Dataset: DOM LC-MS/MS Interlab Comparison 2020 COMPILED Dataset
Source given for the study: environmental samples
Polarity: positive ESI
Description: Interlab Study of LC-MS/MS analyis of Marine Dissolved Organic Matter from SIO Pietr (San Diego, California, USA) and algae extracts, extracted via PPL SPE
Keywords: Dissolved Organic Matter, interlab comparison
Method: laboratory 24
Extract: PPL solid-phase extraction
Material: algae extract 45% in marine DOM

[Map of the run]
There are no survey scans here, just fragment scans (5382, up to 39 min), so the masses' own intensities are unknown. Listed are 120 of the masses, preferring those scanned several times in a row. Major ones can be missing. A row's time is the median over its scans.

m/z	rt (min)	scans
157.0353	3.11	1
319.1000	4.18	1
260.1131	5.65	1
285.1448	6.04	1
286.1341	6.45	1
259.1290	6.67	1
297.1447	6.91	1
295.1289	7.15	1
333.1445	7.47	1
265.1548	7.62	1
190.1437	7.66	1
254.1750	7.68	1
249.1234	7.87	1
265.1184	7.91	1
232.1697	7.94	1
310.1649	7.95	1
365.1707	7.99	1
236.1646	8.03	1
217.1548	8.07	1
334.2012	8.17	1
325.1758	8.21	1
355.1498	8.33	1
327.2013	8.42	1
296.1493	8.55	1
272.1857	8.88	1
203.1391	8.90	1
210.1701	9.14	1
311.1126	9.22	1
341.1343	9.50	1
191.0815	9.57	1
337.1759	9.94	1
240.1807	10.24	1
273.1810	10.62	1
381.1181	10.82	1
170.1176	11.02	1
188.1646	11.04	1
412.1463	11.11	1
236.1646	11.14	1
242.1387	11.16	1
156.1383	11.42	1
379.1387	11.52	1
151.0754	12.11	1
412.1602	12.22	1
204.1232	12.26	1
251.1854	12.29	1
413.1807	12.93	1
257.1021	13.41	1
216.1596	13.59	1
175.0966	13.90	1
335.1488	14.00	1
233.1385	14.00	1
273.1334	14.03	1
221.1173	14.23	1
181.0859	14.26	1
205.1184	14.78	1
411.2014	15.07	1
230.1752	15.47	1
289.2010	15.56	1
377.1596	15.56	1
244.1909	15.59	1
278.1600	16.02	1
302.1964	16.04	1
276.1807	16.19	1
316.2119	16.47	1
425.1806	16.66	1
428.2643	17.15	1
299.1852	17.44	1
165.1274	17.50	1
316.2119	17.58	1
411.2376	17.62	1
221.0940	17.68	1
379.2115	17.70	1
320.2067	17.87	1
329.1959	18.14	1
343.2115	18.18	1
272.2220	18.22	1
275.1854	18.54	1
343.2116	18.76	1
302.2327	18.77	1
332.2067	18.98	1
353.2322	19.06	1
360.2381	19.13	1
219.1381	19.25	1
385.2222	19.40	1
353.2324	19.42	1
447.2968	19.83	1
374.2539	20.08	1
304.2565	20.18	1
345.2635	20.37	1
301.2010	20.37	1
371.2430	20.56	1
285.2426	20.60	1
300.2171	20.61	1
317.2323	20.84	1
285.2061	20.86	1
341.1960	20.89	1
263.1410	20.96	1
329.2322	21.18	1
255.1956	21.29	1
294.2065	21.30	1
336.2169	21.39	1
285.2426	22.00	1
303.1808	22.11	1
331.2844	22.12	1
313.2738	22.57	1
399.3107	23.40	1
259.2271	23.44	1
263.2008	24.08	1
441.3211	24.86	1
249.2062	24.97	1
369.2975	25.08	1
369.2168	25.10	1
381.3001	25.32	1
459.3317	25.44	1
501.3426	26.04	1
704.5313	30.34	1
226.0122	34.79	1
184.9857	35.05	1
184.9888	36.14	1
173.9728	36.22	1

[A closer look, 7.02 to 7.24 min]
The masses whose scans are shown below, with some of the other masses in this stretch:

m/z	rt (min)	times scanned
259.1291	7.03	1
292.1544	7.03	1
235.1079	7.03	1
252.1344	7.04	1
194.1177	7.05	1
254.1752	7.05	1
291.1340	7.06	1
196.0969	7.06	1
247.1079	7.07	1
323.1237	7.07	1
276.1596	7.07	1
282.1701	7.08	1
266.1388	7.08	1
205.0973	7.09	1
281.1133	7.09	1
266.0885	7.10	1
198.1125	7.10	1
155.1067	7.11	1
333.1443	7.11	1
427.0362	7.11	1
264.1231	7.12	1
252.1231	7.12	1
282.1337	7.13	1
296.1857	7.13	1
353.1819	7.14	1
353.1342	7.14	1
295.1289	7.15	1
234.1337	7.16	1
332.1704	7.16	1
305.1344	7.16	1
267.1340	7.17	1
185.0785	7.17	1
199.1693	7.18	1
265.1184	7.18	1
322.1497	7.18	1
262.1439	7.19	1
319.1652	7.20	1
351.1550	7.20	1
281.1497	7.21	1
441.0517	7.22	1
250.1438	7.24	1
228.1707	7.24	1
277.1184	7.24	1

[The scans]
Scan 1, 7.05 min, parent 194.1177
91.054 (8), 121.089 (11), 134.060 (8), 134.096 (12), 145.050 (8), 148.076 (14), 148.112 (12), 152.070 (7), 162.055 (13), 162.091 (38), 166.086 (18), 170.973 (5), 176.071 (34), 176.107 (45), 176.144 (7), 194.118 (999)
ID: The ion is C11H16NO2+. (p = 1.00).
Fragment ions:
  91.054 = C7H7+
  121.089 = C8H11N+•
  134.060 = C8H8NO+
  134.096 = C9H12N+
  148.076 = C9H10NO+
  148.112 = C10H14N+
  152.070 = C8H10NO2+
  162.091 = C10H12NO+
  166.086 = C9H12NO2+
  176.107 = C11H14NO+
  194.118 = C11H16NO2+ (precursor)

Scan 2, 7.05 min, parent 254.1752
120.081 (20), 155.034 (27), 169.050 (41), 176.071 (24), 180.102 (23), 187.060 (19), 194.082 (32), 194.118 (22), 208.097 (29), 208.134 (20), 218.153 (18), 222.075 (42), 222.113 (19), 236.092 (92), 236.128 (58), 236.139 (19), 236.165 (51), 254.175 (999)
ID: Ion formula probably C14H24NO3+. A better scan would help confirm this.

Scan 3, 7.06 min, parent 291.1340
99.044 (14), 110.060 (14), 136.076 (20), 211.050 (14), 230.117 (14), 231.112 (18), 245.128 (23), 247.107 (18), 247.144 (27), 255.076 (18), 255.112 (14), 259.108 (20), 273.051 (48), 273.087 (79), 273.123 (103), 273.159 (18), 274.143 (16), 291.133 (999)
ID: The ion is C15H19N2O4+. (p = 0.97).
Fragment ions:
  99.044 = C5H7O2+
  110.060 = C6H8NO+
  136.076 = C8H10NO+
  211.050 = C12H7N2O2+
  230.117 = C14H16NO2+
  231.112 = C13H15N2O2+
  245.128 = C14H17N2O2+
  247.107 = C13H15N2O3+
  247.144 = C14H19N2O2+
  259.108 = C14H15N2O3+
  273.123 = C15H17N2O3+
  291.133 = C15H19N2O4+ (precursor)

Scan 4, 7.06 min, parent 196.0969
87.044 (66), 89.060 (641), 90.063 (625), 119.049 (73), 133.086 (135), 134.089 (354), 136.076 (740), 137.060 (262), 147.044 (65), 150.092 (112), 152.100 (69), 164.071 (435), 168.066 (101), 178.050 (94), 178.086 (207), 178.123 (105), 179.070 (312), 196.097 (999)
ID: Likely formula C10H13NO3 ([M+H]+, ion C10H14NO3+). (p = 0.73).
Fragment ions:
  87.044 = C4H7O2+
  89.060 = C4H9O2+
  119.049 = C8H7O+
  136.076 = C8H10NO+
  137.060 = C8H9O2+
  147.044 = C9H7O2+
  150.092 = C9H12NO+
  164.071 = C9H10NO2+
  168.066 = C8H10NO3+
  178.086 = C10H12NO2+
  179.070 = C10H11O3+
  196.097 = C10H14NO3+ (precursor)

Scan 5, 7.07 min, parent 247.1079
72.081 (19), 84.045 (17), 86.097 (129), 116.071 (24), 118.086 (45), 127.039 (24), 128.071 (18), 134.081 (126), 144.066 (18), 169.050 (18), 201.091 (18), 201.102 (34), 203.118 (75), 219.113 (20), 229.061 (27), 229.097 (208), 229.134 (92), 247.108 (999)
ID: The ion is C13H15N2O3+.

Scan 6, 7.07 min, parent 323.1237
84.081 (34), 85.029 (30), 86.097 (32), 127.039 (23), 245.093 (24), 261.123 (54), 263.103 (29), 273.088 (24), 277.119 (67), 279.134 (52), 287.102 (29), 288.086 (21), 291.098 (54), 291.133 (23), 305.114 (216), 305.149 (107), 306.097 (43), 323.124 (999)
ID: The ion is C15H19N2O6+. (p = 0.94).
Fragment ions:
  84.081 = C5H10N+
  85.029 = C4H5O2+
  86.097 = C5H12N+
  127.039 = C6H7O3+
  245.093 = C13H13N2O3+
  261.123 = C14H17N2O3+
  263.103 = C13H15N2O4+
  273.088 = C14H13N2O4+
  277.119 = C14H17N2O4+
  279.134 = C14H19N2O4+
  287.102 = C15H15N2O4+
  288.086 = C15H14NO5+
  291.098 = C14H15N2O5+
  305.114 = C15H17N2O5+
  306.097 = C15H16NO6+
  323.124 = C15H19N2O6+ (precursor)

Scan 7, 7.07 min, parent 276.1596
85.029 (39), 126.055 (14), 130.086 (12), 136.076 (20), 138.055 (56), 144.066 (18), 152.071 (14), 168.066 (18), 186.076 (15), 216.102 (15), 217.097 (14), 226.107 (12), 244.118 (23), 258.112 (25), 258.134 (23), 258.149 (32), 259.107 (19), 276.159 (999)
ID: Ion formula probably C16H22NO3+. (p = 0.89).
Fragment ions:
  85.029 = C4H5O2+
  126.055 = C6H8NO2+
  130.086 = C6H12NO2+
  136.076 = C8H10NO+
  138.055 = C7H8NO2+
  144.066 = C6H10NO3+
  152.071 = C8H10NO2+
  168.066 = C8H10NO3+
  216.102 = C13H14NO2+
  258.149 = C16H20NO2+
  276.159 = C16H22NO3+ (precursor)

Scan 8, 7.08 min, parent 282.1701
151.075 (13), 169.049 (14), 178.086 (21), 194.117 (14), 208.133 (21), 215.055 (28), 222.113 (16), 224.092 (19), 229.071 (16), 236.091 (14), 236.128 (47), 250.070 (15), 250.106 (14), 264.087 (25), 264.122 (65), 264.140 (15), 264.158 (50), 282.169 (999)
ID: Ion formula probably C15H24NO4+.

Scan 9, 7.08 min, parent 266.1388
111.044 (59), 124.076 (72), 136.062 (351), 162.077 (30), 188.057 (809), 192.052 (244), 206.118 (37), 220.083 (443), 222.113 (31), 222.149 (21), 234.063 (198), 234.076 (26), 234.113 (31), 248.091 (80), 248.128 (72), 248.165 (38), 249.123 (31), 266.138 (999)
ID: Ion formula probably C14H20NO4+. This spectrum alone may not be enough to confirm it.

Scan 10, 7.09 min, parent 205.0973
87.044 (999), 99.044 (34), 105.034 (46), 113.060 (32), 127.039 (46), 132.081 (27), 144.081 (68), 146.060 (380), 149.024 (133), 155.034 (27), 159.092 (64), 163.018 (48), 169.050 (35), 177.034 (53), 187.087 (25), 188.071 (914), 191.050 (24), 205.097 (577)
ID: Tentatively Tryptophan, NC(Cc1c[nH]c2ccccc12)C(=O)O (C11H12N2O2, [M+H]+). (p = 0.64).
Fragment ions:
  87.044 = C4H7O2+
  105.034 = C7H5O+
  144.081 = C10H10N+
  146.060 = C9H8NO+
  159.092 = C10H11N2+
  188.071 = C11H10NO2+
  205.097 = C11H13N2O2+ (precursor)
Candidates for C11H12N2O2 [M+H]+, with the chance of each:
  Tryptophan, NC(Cc1c[nH]c2ccccc12)C(=O)O: 64%
  2-(1H-indol-3-ylmethylamino)acetic acid, O=C(O)CNCc1c[nH]c2ccccc12: 10%
  something else: 26%

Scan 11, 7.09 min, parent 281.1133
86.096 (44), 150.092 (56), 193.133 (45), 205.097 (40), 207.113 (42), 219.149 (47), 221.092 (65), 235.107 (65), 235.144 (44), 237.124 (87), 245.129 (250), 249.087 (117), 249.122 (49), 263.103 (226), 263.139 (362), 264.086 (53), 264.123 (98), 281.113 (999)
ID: Ion formula probably C13H17N2O5+. This spectrum alone may not be enough to confirm it.

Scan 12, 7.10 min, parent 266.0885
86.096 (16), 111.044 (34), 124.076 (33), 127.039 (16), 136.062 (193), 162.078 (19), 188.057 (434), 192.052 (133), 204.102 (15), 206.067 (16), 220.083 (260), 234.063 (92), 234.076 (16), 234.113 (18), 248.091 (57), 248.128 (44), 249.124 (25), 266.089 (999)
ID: Likely formula C10H11N5O4 ([M+H]+, ion C10H12N5O4+). (p = 0.96).
Fragment ions:
  111.044 = C6H7O2+
  124.076 = C7H10NO+
  136.062 = C5H6N5+
  162.078 = C7H8N5+
  188.057 = C8H6N5O+
  192.052 = C7H6N5O2+
  220.083 = C9H10N5O2+
  234.063 = C9H8N5O3+
  266.089 = C10H12N5O4+ (precursor)
Candidates for C10H11N5O4 [M+H]+, with the chance of each:
  COC(=O)CC(Nc1ncnc2nc[nH]c12)C(=O)O (in silico): 10%
  2-(7H-purin-6-ylamino)pentanedioic acid, O=C(O)CCC(Nc1ncnc2nc[nH]c12)C(=O)O: 4%
  something else: 86%

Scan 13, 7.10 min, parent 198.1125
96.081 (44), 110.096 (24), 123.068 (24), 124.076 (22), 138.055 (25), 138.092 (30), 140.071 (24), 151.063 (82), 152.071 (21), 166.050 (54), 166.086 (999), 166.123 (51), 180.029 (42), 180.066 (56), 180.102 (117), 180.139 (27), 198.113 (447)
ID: Likely formula C10H15NO3 ([M+H]+, ion C10H16NO3+). (p = 0.94).
Fragment ions:
  96.081 = C6H10N+
  166.086 = C9H12NO2+
  180.102 = C10H14NO2+
  198.113 = C10H16NO3+ (precursor)

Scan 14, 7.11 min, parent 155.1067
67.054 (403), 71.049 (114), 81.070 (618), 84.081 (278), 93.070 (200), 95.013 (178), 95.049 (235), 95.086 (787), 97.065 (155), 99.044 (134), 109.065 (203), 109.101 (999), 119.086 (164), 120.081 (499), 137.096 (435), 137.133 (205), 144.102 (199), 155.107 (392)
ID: Losses from the precursor: H2O to 137.096, CH2O2 to 109.101, C2H6O to 109.065, C2H4O2 to 95.086. Low-mass fragments fit 137.096 C9H13O+, 109.101 C8H13+, 109.065 C7H9O+, 99.044 C5H7O2+, 97.065 C6H9O+, 95.086 C7H11+, 95.049 C6H7O+, 93.070 C7H9+, 84.081 C5H10N+, 81.070 C6H9+, 71.049 C4H7O+, 67.054 C5H7+. Often a marker: 84.081 (lysine or pipecolate immonium); isomers are possible.

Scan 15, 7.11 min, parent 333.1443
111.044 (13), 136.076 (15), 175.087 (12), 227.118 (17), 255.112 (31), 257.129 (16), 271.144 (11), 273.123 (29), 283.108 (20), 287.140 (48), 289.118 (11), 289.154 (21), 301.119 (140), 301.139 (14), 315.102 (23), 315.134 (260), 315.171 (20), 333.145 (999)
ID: Likely formula C17H20N2O5 ([M+H]+, ion C17H21N2O5+). (p = 0.86).
Fragment ions:
  111.044 = C6H7O2+
  136.076 = C8H10NO+
  175.087 = C10H11N2O+
  227.118 = C14H15N2O+
  257.129 = C15H17N2O2+
  271.144 = C16H19N2O2+
  273.123 = C15H17N2O3+
  283.108 = C16H15N2O3+
  287.140 = C16H19N2O3+
  289.118 = C15H17N2O4+
  289.154 = C16H21N2O3+
  301.119 = C16H17N2O4+
  315.134 = C17H19N2O4+
  333.145 = C17H21N2O5+ (precursor)

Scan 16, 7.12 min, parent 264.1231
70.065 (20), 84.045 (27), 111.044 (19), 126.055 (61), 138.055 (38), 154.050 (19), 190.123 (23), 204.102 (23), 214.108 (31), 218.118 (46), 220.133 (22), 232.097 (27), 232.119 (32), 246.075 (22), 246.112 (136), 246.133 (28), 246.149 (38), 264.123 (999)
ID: The ion is C14H18NO4+. (p = 1.00).
Fragment ions:
  70.065 = C4H8N+
  84.045 = C4H6NO+
  111.044 = C6H7O2+
  126.055 = C6H8NO2+
  138.055 = C7H8NO2+
  154.050 = C7H8NO3+
  190.123 = C12H16NO+
  204.102 = C12H14NO2+
  214.108 = C10H16NO4+
  218.118 = C13H16NO2+
  220.133 = C13H18NO2+
  232.097 = C13H14NO3+
  246.112 = C14H16NO3+
  264.123 = C14H18NO4+ (precursor)

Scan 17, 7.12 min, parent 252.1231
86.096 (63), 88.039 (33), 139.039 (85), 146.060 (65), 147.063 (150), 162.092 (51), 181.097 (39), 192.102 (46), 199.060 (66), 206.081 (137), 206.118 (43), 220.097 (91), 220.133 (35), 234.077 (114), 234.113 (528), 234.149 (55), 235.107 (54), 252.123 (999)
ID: Likely formula C13H17NO4 ([M+H]+, ion C13H18NO4+). (p = 0.89).
Fragment ions:
  86.096 = C5H12N+
  88.039 = C3H6NO2+
  139.039 = C7H7O3+
  146.060 = C9H8NO+
  162.092 = C10H12NO+
  192.102 = C11H14NO2+
  206.081 = C11H12NO3+
  206.118 = C12H16NO2+
  220.097 = C12H14NO3+
  234.113 = C13H16NO3+
  252.123 = C13H18NO4+ (precursor)

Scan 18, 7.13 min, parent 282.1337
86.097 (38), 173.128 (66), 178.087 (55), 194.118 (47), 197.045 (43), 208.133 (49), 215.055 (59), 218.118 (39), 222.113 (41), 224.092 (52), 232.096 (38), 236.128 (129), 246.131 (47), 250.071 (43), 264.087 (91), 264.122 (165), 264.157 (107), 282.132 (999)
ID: Likely formula C14H19NO5 ([M+H]+, ion C14H20NO5+).

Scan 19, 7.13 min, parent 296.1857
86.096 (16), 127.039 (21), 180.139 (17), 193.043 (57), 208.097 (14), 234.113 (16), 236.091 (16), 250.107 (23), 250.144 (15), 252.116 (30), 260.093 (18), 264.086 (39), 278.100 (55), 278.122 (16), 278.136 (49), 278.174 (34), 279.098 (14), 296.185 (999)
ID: Ion formula probably C16H26NO4+. Another ion of the same compound would help confirm this.

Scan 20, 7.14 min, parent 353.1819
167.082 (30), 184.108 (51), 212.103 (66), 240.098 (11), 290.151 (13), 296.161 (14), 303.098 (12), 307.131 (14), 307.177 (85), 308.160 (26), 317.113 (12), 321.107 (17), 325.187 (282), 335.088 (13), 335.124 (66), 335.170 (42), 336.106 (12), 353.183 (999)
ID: The ion is C16H25N4O5+. (p = 1.00).
Fragment ions:
  167.082 = C8H11N2O2+
  184.108 = C8H14N3O2+
  212.103 = C9H14N3O3+
  240.098 = C10H14N3O4+
  290.151 = C15H20N3O3+
  296.161 = C14H22N3O4+
  307.177 = C15H23N4O3+
  308.160 = C15H22N3O4+
  325.187 = C15H25N4O4+
  353.183 = C16H25N4O5+ (precursor)

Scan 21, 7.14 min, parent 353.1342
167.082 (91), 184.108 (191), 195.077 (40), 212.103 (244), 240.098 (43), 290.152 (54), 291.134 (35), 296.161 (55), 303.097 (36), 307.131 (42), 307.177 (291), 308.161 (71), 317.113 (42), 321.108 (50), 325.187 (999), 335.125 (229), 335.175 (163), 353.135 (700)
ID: Ion formula probably C16H21N2O7+. A better scan would help confirm this.

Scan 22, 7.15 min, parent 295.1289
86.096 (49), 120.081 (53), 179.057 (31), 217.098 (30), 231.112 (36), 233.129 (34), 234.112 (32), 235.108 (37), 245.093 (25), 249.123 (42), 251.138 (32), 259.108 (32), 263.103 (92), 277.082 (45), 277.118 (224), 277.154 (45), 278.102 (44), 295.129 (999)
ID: Likely formula C14H18N2O5 ([M+H]+, ion C14H19N2O5+). (p = 0.84).
Fragment ions:
  86.096 = C5H12N+
  120.081 = C8H10N+
  217.098 = C12H13N2O2+
  231.112 = C13H15N2O2+
  233.129 = C13H17N2O2+
  234.112 = C13H16NO3+
  235.108 = C12H15N2O3+
  245.093 = C13H13N2O3+
  249.123 = C13H17N2O3+
  259.108 = C14H15N2O3+
  263.103 = C13H15N2O4+
  277.118 = C14H17N2O4+
  278.102 = C14H16NO5+
  295.129 = C14H19N2O5+ (precursor)
Candidates for C14H18N2O5 [M+H]+, with the chance of each:
  NC(=O)CCC(NC(Cc1ccccc1)C(=O)O)C(=O)O: 13%
  Aspartame, COC(=O)C(Cc1ccccc1)NC(=O)C(N)CC(=O)O: 7%
  something else: 80%

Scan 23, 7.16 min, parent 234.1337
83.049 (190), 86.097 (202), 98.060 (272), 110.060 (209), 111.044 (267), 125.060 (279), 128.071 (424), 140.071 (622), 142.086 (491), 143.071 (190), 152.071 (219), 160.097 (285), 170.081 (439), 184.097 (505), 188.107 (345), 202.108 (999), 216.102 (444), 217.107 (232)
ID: Likely formula C10H19NO5 ([M+H]+, ion C10H20NO5+). (p = 0.92).
Fragment ions:
  83.049 = C5H7O+
  86.097 = C5H12N+
  98.060 = C5H8NO+
  110.060 = C6H8NO+
  111.044 = C6H7O2+
  125.060 = C7H9O2+
  128.071 = C6H10NO2+
  140.071 = C7H10NO2+
  142.086 = C7H12NO2+
  143.071 = C7H11O3+
  152.071 = C8H10NO2+
  160.097 = C7H14NO3+
  170.081 = C8H12NO3+
  184.097 = C9H14NO3+
  202.108 = C9H16NO4+
  217.107 = C10H17O5+

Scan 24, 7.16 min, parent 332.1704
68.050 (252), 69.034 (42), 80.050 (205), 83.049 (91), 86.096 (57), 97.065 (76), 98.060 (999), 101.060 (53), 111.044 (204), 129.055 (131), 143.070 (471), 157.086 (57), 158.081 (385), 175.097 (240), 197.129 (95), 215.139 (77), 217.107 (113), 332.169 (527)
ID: Likely formula C15H25NO7 ([M+H]+, ion C15H26NO7+). (p = 0.80).
Fragment ions:
  68.050 = C4H6N+
  69.034 = C4H5O+
  80.050 = C5H6N+
  83.049 = C5H7O+
  86.096 = C5H12N+
  97.065 = C6H9O+
  98.060 = C5H8NO+
  101.060 = C5H9O2+
  111.044 = C6H7O2+
  129.055 = C6H9O3+
  143.070 = C7H11O3+
  157.086 = C8H13O3+
  158.081 = C7H12NO3+
  175.097 = C8H15O4+
  217.107 = C10H17O5+
  332.169 = C15H26NO7+ (precursor)

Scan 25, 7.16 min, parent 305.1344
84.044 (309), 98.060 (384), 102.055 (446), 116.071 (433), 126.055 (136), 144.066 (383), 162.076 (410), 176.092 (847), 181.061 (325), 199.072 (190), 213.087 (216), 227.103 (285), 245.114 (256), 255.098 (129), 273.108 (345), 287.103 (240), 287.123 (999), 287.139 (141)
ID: Likely formula C12H20N2O7 ([M+H]+, ion C12H21N2O7+). (p = 0.99).
Fragment ions:
  84.044 = C4H6NO+
  98.060 = C5H8NO+
  102.055 = C4H8NO2+
  116.071 = C5H10NO2+
  126.055 = C6H8NO2+
  144.066 = C6H10NO3+
  162.076 = C6H12NO4+
  176.092 = C7H14NO4+
  199.072 = C8H11N2O4+
  213.087 = C9H13N2O4+
  227.103 = C10H15N2O4+
  245.114 = C10H17N2O5+
  255.098 = C11H15N2O5+
  273.108 = C11H17N2O6+
  287.123 = C12H19N2O6+

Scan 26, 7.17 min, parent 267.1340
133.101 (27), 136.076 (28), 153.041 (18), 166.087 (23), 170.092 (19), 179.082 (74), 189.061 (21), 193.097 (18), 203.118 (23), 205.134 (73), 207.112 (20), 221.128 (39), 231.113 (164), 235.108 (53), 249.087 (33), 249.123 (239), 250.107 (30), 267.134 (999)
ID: Likely formula C13H18N2O4 ([M+H]+, ion C13H19N2O4+). (p = 0.72).
Fragment ions:
  133.101 = C10H13+
  136.076 = C8H10NO+
  166.087 = C9H12NO2+
  179.082 = C9H11N2O2+
  193.097 = C10H13N2O2+
  203.118 = C12H15N2O+
  205.134 = C12H17N2O+
  207.112 = C11H15N2O2+
  221.128 = C12H17N2O2+
  231.113 = C13H15N2O2+
  235.108 = C12H15N2O3+
  249.123 = C13H17N2O3+
  250.107 = C13H16NO4+
  267.134 = C13H19N2O4+ (precursor)

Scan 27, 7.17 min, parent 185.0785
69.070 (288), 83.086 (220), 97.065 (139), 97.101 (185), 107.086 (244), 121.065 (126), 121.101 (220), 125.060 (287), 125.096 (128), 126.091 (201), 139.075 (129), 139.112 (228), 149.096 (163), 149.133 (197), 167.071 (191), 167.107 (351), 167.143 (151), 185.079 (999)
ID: Low-mass fragments fit 83.086 C6H11+, 69.070 C5H9+.

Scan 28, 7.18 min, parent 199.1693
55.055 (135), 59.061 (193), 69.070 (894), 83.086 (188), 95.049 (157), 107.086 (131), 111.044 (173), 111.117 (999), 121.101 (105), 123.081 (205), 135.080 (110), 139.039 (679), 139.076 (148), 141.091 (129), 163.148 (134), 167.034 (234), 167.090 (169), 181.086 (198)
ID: Likely formula C12H22O2 ([M+H]+, ion C12H23O2+). (p = 0.76).
Fragment ions:
  55.055 = C4H7+
  69.070 = C5H9+
  83.086 = C6H11+
  95.049 = C6H7O+
  107.086 = C8H11+
  111.117 = C8H15+
  121.101 = C9H13+
  141.091 = C8H13O2+
  163.148 = C12H19+

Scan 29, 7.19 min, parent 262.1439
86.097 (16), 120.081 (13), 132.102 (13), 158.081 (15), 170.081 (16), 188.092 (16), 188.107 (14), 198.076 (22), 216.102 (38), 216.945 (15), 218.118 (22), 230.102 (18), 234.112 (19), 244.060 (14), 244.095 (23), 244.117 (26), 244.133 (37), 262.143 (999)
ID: Likely formula C15H19NO3 ([M+H]+, ion C15H20NO3+). (p = 0.80).
Fragment ions:
  86.097 = C5H12N+
  120.081 = C8H10N+
  132.102 = C6H14NO2+
  158.081 = C7H12NO3+
  170.081 = C8H12NO3+
  188.107 = C12H14NO+
  216.102 = C13H14NO2+
  218.118 = C13H16NO2+
  234.112 = C13H16NO3+
  244.133 = C15H18NO2+
  262.143 = C15H20NO3+ (precursor)

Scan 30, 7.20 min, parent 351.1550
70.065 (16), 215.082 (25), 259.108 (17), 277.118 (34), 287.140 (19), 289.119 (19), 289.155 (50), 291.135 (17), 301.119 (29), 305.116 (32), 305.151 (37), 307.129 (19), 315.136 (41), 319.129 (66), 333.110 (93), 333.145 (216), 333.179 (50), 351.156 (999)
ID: Likely formula C17H22N2O6 ([M+H]+, ion C17H23N2O6+). (p = 0.76).
Fragment ions:
  70.065 = C4H8N+
  215.082 = C12H11N2O2+
  259.108 = C14H15N2O3+
  277.118 = C14H17N2O4+
  287.140 = C16H19N2O3+
  289.119 = C15H17N2O4+
  289.155 = C16H21N2O3+
  291.135 = C15H19N2O4+
  301.119 = C16H17N2O4+
  305.151 = C16H21N2O4+
  307.129 = C15H19N2O5+
  319.129 = C16H19N2O5+
  333.145 = C17H21N2O5+
  351.156 = C17H23N2O6+ (precursor)

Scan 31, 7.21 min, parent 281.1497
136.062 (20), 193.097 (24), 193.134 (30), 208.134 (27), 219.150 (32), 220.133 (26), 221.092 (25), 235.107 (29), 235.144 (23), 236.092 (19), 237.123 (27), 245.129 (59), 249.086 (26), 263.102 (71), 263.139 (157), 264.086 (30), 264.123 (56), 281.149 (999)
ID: Ion formula probably C14H21N2O4+. (p = 0.57).
Fragment ions:
  193.097 = C10H13N2O2+
  193.134 = C11H17N2O+
  208.134 = C12H18NO2+
  219.150 = C13H19N2O+
  220.133 = C13H18NO2+
  221.092 = C11H13N2O3+
  235.107 = C12H15N2O3+
  235.144 = C13H19N2O2+
  236.092 = C12H14NO4+
  237.123 = C12H17N2O3+
  245.129 = C14H17N2O2+
  263.139 = C14H19N2O3+
  264.123 = C14H18NO4+
  281.149 = C14H21N2O4+ (precursor)

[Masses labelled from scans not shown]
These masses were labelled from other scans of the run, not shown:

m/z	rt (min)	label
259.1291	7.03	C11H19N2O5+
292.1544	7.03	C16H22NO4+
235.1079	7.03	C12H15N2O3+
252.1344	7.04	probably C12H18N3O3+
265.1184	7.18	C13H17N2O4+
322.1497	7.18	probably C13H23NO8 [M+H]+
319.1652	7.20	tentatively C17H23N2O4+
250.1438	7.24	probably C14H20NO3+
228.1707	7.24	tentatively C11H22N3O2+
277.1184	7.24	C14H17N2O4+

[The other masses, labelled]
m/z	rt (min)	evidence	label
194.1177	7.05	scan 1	C11H16NO2+
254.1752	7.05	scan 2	tentatively C14H24NO3+
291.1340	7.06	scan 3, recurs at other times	C15H19N2O4+ (perhaps background, or a peak's tail)
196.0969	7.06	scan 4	probably C10H13NO3 [M+H]+
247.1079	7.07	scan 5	probably C13H15N2O3+
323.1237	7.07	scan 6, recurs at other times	C15H19N2O6+ (perhaps background, or a peak's tail)
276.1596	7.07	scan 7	tentatively C16H22NO3+
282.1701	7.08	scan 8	tentatively C15H24NO4+
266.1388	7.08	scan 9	tentatively C14H20NO4+
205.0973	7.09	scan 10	tentatively Tryptophan, C11H12N2O2 [M+H]+
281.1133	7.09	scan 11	tentatively C13H17N2O5+
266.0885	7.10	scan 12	probably C10H11N5O4 [M+H]+
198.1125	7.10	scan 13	probably C10H15NO3 [M+H]+
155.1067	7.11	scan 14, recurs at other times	unknown (perhaps background, or a peak's tail)
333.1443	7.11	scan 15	probably C17H20N2O5 [M+H]+
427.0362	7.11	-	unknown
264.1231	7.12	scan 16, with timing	probably [M+H-H2O]+ of the molecule that gives 282.1337 (C14H19NO5)
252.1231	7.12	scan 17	probably C13H17NO4 [M+H]+
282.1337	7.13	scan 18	probably C14H19NO5 [M+H]+
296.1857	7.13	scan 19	tentatively C16H26NO4+
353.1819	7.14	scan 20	C16H25N4O5+
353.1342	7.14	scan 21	tentatively C16H21N2O7+
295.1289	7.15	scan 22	probably C14H18N2O5 [M+H]+
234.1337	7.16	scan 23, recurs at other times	probably C10H19NO5 [M+H]+ (perhaps background, or a peak's tail)
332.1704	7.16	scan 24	probably C15H25NO7 [M+H]+
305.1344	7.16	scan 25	probably C12H20N2O7 [M+H]+
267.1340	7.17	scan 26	probably C13H18N2O4 [M+H]+
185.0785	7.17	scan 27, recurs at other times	unknown (perhaps background, or a peak's tail)
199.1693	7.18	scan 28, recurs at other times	probably C12H22O2 [M+H]+ (perhaps background, or a peak's tail)
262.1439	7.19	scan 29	probably C15H19NO3 [M+H]+
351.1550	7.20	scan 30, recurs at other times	probably C17H22N2O6 [M+H]+ (perhaps background, or a peak's tail)
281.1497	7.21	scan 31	tentatively C14H21N2O4+
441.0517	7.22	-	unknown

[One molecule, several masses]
- At 7.13 min, 2 masses probably come from one molecule, C14H19NO5: 282.1337 [M+H]+ and 264.1231 [M+H-H2O]+.